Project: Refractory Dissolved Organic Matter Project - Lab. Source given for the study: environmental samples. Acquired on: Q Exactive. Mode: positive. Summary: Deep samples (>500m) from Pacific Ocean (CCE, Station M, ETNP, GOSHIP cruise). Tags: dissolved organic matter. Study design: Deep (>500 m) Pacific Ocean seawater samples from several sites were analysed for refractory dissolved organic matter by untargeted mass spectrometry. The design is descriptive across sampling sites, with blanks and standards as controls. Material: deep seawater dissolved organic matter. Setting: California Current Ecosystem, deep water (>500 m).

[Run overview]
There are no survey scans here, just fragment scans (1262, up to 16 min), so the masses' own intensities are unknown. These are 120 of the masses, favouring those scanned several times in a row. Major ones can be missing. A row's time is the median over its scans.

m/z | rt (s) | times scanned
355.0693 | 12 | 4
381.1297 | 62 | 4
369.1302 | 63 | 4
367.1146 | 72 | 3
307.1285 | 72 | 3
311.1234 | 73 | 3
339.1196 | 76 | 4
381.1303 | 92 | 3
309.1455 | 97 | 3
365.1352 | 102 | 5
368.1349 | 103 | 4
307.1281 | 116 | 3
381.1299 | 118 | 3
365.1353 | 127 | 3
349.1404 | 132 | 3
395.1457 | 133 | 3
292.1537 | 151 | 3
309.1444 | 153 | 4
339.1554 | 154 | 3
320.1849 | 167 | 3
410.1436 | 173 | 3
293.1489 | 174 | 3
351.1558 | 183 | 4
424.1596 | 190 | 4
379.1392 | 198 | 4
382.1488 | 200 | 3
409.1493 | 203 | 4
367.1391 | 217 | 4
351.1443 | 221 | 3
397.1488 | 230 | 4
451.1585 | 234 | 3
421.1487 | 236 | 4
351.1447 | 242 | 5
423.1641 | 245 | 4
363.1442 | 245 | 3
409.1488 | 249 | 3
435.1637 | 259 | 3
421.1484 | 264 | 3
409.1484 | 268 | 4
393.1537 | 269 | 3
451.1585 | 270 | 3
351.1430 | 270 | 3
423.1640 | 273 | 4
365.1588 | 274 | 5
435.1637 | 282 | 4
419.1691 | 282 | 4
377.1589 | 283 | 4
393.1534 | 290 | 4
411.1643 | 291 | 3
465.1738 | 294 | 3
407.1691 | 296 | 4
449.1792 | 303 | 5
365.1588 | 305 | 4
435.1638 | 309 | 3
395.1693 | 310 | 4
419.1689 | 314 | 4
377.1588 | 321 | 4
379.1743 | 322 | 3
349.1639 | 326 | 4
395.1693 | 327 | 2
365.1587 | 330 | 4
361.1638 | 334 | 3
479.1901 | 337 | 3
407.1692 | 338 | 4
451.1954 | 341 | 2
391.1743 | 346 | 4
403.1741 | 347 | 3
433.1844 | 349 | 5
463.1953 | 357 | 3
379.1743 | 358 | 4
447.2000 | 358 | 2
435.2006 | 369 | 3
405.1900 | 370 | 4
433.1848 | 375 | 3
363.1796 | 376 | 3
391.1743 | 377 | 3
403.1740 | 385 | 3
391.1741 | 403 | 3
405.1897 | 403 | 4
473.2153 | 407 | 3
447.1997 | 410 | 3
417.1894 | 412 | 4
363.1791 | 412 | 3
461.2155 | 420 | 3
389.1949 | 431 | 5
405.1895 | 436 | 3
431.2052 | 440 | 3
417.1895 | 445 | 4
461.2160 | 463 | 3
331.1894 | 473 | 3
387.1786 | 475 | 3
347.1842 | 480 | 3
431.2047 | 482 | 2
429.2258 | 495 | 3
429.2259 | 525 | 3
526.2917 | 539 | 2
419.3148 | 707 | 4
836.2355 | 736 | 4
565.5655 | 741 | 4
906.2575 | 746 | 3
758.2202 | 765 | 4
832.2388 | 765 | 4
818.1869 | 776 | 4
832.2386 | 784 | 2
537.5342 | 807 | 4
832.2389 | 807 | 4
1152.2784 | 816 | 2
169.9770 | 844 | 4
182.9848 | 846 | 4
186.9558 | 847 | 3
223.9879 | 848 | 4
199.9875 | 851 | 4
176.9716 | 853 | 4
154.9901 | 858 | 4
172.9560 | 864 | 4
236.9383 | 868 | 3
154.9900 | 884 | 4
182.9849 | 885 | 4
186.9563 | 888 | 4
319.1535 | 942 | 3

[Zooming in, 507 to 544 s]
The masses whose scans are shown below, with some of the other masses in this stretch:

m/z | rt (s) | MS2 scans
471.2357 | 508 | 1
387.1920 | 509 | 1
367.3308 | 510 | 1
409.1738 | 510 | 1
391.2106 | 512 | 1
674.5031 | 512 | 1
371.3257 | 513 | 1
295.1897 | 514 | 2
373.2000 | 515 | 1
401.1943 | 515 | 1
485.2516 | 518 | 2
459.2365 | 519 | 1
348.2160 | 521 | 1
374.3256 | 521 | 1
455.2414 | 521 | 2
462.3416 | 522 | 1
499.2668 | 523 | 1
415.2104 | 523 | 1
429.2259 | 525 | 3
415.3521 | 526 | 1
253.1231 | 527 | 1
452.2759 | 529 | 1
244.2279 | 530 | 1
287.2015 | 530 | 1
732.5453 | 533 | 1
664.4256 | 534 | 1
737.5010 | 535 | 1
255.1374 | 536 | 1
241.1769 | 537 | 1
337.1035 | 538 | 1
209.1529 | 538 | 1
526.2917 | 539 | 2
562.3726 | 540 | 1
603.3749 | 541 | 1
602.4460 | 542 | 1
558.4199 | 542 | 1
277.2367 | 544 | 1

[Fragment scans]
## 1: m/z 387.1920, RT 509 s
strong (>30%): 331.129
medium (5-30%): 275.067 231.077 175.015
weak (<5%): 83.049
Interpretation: Mass differences fit C4H8 to 331.129. Formula candidates: C19H32O6P+ 0.46.

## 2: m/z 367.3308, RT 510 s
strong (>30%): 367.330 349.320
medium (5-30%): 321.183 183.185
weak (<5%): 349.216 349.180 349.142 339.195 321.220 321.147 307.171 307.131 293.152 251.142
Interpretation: Mass differences fit H2O to 349.320. Fragment formulas: 349.320 C22H41N2O+, 183.185 C11H23N2+. Best ion formula, uncertain: C22H43N2O2+.

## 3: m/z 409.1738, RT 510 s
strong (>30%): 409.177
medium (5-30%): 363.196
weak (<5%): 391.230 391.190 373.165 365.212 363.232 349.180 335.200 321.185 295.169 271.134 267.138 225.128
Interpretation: Unknown.

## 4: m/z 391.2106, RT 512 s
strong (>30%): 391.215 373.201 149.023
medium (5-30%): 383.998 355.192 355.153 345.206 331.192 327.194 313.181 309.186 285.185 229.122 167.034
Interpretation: Mass differences fit CH2O2 + H2O to 327.194.

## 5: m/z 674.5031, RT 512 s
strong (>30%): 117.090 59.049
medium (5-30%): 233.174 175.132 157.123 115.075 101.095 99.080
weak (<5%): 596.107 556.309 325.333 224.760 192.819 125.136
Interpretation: Fragments: 233.174 C12H25O4+, 175.132 C9H19O3+, 117.090 C6H13O2+, 115.075 C6H11O2+, 99.080 C6H11O+, 59.049 C3H7O+. PPG (11), CC(O)COC(C)COC(C)COC(C)COC(C)COC(C)COC(C)COC(C)COC(C)COC(C)COC(C)CO; C33H68O12, [M+NH4]+. No standard was run. Class: Organooxygen compounds.
Candidates for C33H68O12 [M+NH4]+, with the chance of each:
PPG (11), CC(O)COC(C)COC(C)COC(C)COC(C)COC(C)COC(C)COC(C)COC(C)COC(C)COC(C)CO 91%
none of these 9%

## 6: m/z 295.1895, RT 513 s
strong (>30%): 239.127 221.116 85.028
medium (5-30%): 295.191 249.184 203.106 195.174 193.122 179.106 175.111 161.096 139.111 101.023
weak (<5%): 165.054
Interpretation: Mass differences fit C4H8 to 239.127. Fragments: 239.127 C13H19O4+, 221.116 C13H17O3+, 193.122 C12H17O2+, 139.111 C9H15O+, 101.023 C4H5O3+, 85.028 C4H5O2+. Likely formula C17H26O4 ([M+H]+, ion C17H27O4+).

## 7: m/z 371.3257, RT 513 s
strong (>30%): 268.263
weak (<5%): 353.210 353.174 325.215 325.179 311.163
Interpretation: Ion formula C21H43N2O3+; adduct and structure open.

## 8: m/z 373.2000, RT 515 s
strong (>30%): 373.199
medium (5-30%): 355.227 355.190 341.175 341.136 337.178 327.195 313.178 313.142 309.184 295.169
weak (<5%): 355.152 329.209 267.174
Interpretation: Mass differences fit 2 H2O to 337.178, CH2O2 to 327.195, C2H4O2 to 313.178, CH2O2 + H2O to 309.184. Fragments: 337.178 C22H25O3+, 327.195 C21H27O3+, 313.178 C20H25O3+, 313.142 C19H21O4+, 309.184 C21H25O2+, 295.169 C20H23O2+. Ion formula C22H29O5+; adduct and structure open.

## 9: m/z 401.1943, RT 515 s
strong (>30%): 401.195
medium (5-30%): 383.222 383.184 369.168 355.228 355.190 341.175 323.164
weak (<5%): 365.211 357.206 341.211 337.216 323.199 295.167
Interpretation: Likely metal adduct ion.

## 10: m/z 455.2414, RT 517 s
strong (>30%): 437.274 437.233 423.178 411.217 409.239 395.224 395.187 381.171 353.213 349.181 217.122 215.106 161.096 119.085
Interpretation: Assigned product ions: 217.122 C14H17O2+, 215.106 C14H15O2+, 161.096 C11H13O+, 119.085 C9H11+. Best ion formula, uncertain: C27H35O6+.

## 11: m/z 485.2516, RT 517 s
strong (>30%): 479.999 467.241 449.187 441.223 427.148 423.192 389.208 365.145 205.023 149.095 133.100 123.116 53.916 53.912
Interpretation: Mass differences fit H2O to 467.241. Fragments with one fitting formula: 149.095 C10H13O+, 133.100 C10H13+.

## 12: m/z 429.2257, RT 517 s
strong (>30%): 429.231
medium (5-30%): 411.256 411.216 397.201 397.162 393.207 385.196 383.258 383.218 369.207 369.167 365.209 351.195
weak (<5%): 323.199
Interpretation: Mass differences fit CH2O2 + H2O to 365.209.

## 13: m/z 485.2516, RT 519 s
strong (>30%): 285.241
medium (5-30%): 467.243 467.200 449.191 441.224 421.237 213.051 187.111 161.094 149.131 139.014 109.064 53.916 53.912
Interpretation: Fragments with one fitting formula: 109.064 C7H9O+. Formula candidates: C22H38N4O6P+ 0.10.

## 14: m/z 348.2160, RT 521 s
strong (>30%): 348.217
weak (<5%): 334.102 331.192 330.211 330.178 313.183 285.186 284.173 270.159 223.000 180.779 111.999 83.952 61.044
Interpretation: Best ion formula, uncertain: C20H30NO4+.

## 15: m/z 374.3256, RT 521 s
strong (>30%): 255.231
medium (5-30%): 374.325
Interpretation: Ion formula C21H44NO4+; adduct and structure open.

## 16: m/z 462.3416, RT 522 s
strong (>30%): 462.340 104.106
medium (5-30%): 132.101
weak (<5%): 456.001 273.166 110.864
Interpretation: Tentatively LDGCC 14:0, CCCCCCCCCCCCCC(=O)OCC(O)COC(OCC[N+](C)(C)C)C(=O)[O-] or a related isomer (C24H47NO7, [M+H]+).
Candidates for C24H47NO7 [M+H]+, with the chance of each:
LDGCC 14:0, CCCCCCCCCCCCCC(=O)OCC(O)COC(OCC[N+](C)(C)C)C(=O)[O-] 42%
none of these 58%

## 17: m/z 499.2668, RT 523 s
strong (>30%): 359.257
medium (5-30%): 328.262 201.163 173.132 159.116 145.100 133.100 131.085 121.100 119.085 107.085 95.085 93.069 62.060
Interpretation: Fragments with one fitting formula: 159.116 C12H15+, 133.100 C10H13+, 131.085 C10H11+, 119.085 C9H11+, 62.060 C2H8NO+.

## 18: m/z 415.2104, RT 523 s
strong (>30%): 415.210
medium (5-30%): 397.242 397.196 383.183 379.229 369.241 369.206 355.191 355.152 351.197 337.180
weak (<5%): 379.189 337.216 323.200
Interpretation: Mass differences fit CH4O to 383.183, 2 H2O to 379.189. Peaks explained: 383.183 C23H27O5+, 355.152 C21H23O5+. Ion formula C24H31O6+; adduct and structure open.

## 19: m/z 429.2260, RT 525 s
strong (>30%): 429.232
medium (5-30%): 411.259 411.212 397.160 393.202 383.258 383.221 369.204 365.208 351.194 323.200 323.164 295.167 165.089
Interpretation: Mass differences fit CH2O2 to 383.221, C2H4O2 to 369.204.

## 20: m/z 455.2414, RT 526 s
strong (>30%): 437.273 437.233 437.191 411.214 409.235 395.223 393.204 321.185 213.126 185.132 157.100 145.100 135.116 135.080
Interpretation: Mass differences fit CH2O2 to 409.235. Fragments with one fitting formula: 157.100 C12H13+, 145.100 C11H13+, 135.116 C10H15+, 135.080 C9H11O+.

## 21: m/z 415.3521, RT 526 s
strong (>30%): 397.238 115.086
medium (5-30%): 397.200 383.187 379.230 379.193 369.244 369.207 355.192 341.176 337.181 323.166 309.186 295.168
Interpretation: Fragments with one fitting formula: 115.086 C5H11N2O+.

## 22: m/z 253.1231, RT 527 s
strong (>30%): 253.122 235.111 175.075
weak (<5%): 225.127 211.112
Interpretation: Mass differences fit H2O to 235.111, C6H6 to 175.075.

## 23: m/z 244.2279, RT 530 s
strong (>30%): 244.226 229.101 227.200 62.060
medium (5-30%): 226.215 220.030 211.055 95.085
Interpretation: Mass differences fit NH3 to 227.200. Fragments with one fitting formula: 62.060 C2H8NO+.

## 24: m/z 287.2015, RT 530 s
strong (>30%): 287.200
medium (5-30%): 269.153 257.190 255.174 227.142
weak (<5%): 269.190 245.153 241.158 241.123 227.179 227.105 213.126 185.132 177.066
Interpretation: Mass differences fit H2O to 269.190, CH2O to 257.190, CH4O to 255.174, C2H4O2 to 227.179.

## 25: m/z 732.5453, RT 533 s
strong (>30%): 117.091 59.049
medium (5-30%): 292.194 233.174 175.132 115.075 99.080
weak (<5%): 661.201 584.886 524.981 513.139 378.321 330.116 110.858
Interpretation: Assigned product ions: 117.091 C6H13O2+, 59.049 C3H7O+. PPG (12), CC(O)COC(C)COC(C)COC(C)COC(C)COC(C)COC(C)COC(C)COC(C)COC(C)COC(C)COC(C)CO; C36H74O13, [M+NH4]+. No standard was run. Class: Organooxygen compounds.
Candidates for C36H74O13 [M+NH4]+, with the chance of each:
PPG (12), CC(O)COC(C)COC(C)COC(C)COC(C)COC(C)COC(C)COC(C)COC(C)COC(C)COC(C)COC(C)CO 91%
none of these 9%

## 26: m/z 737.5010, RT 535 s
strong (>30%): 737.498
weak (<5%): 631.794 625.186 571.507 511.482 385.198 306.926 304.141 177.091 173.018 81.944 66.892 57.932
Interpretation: Elutes with scan 25, and together they fit one molecule, C36H74O13, as [M+NH4]+ there and [M+Na]+ here. That would make the ion C36H74NaO13+.

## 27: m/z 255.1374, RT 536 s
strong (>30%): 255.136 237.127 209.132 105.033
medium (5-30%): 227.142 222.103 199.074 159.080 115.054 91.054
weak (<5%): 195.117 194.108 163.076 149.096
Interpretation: Mass differences fit H2O to 237.127, CO to 227.142, CH2O2 to 209.132, C4H8 to 199.074. Ion formula C17H19O2+; adduct and structure open. A better scan would help confirm this.

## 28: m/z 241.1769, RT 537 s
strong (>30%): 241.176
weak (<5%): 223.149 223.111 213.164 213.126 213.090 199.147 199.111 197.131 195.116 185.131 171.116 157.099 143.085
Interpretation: Ion formula C12H26NaO3+; adduct and structure open. This ion alone may not settle the call.

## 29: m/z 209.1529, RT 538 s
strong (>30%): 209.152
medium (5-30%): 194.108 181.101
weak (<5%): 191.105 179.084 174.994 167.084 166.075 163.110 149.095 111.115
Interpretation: Mass differences fit C2H6O to 163.110. Ion formula C13H21O2+; adduct and structure open. A better scan would help confirm this.

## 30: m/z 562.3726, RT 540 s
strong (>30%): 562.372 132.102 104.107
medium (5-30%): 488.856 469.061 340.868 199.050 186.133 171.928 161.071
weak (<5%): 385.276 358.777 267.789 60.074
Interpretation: [M+H]+ of C32H51NO7; probably LDGCC 22:6, CCC=CCC=CCC=CCC=CCC=CCC=CCCC(=O)OCC(O)COC(OCC[N+](C)(C)C)C(=O)[O-] or a near isomer.
Candidates for C32H51NO7 [M+H]+, with the chance of each:
LDGCC 22:6, CCC=CCC=CCC=CCC=CCC=CCC=CCCC(=O)OCC(O)COC(OCC[N+](C)(C)C)C(=O)[O-] 38%
none of these 62%

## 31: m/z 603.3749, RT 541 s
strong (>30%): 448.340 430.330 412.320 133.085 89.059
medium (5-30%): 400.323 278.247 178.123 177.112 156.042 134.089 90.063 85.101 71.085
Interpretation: Fragments with one fitting formula: 133.085 C6H13O3+, 89.059 C4H9O2+, 85.101 C6H13+, 71.085 C5H11+. Possible markers: 133.085 (polyethylene glycol unit), 89.059 (polyethylene glycol unit).

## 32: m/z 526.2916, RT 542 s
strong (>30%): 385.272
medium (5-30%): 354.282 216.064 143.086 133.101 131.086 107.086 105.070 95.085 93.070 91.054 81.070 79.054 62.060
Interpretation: Assigned ions: 385.272 C25H37O3+, 131.086 C10H11+, 107.086 C8H11+, 105.070 C8H9+, 93.070 C7H9+, 62.060 C2H8NO+. Ion formula C27H45NO7P+; adduct and structure open. Class: Glycerophospholipids.

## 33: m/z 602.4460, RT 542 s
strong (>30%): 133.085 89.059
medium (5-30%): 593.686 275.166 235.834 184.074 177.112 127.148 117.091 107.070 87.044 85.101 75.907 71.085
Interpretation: Fragments: 177.112 C8H17O4+, 133.085 C6H13O3+, 117.091 C6H13O2+, 89.059 C4H9O2+, 85.101 C6H13+, 71.085 C5H11+. Tentatively CCCCCCCCCOCCOCCOCCOCCOCCOCCOCCOCCOCCOCCO (C29H60O11, [M+NH4]+). Class: Organooxygen compounds.
Candidates for C29H60O11 [M+NH4]+, with the chance of each:
CCCCCCCCCOCCOCCOCCOCCOCCOCCOCCOCCOCCOCCO 56%
none of these 44%

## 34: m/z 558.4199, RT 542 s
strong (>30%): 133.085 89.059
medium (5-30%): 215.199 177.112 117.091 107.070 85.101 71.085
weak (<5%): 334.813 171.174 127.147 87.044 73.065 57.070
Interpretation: Assigned product ions: 177.112 C8H17O4+, 133.085 C6H13O3+, 89.059 C4H9O2+. Tentatively CCCCCCCCCOCCOCCOCCOCCOCCOCCOCCOCCOCCO (C27H56O10, [M+NH4]+). Class: Organooxygen compounds.
Candidates for C27H56O10 [M+NH4]+, with the chance of each:
CCCCCCCCCOCCOCCOCCOCCOCCOCCOCCOCCOCCO 53%
none of these 47%

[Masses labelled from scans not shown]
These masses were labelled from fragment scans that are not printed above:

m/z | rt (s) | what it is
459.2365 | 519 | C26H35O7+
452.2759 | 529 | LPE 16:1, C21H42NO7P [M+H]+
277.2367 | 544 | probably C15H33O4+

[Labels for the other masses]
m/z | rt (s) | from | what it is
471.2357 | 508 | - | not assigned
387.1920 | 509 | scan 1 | not assigned
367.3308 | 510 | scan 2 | tentatively C22H43N2O2+
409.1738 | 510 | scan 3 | not assigned
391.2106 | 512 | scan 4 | not assigned
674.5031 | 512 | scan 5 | PPG (11), C33H68O12 [M+NH4]+, usually a lab contaminant
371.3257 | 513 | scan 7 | C21H43N2O3+
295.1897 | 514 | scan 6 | probably C17H26O4 [M+H]+
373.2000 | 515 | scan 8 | C22H29O5+
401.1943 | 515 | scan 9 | probably a metal adduct ion
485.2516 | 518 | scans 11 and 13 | not assigned
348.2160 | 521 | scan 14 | tentatively C20H30NO4+
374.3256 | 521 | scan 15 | C21H44NO4+
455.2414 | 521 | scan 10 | tentatively C27H35O6+
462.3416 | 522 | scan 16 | tentatively LDGCC 14:0 or an isomer, C24H47NO7 [M+H]+
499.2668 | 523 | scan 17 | not assigned
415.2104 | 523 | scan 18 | probably C24H31O6+
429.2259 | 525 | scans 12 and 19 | not assigned
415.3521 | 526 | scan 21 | not assigned
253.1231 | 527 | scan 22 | not assigned
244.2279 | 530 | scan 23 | not assigned
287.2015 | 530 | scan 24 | not assigned
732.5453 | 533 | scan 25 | PPG (12), C36H74O13 [M+NH4]+, usually a lab contaminant
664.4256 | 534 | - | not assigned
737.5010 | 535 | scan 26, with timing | probably [M+Na]+ of the molecule that gives 732.5453 (PPG (12)), usually a lab contaminant
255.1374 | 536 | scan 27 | probably C17H19O2+
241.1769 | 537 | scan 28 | probably C12H26NaO3+
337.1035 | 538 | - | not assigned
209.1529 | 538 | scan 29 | probably C13H21O2+
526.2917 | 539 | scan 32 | C27H45NO7P+
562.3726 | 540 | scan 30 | likely LDGCC 22:6 or an isomer, C32H51NO7 [M+H]+
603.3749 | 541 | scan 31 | not assigned
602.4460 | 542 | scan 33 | tentatively CCCCCCCCCOCCOCCOCCOCCOCCOCCOCCOCCOCCOCCO, C29H60O11 [M+NH4]+, usually a lab contaminant
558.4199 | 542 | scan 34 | tentatively CCCCCCCCCOCCOCCOCCOCCOCCOCCOCCOCCOCCO, C27H56O10 [M+NH4]+, usually a lab contaminant

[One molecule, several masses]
- At 533 s, 2 masses probably come from one molecule, PPG (12) (C36H74O13), usually a lab contaminant: 732.5453 [M+NH4]+ and 737.5010 [M+Na]+.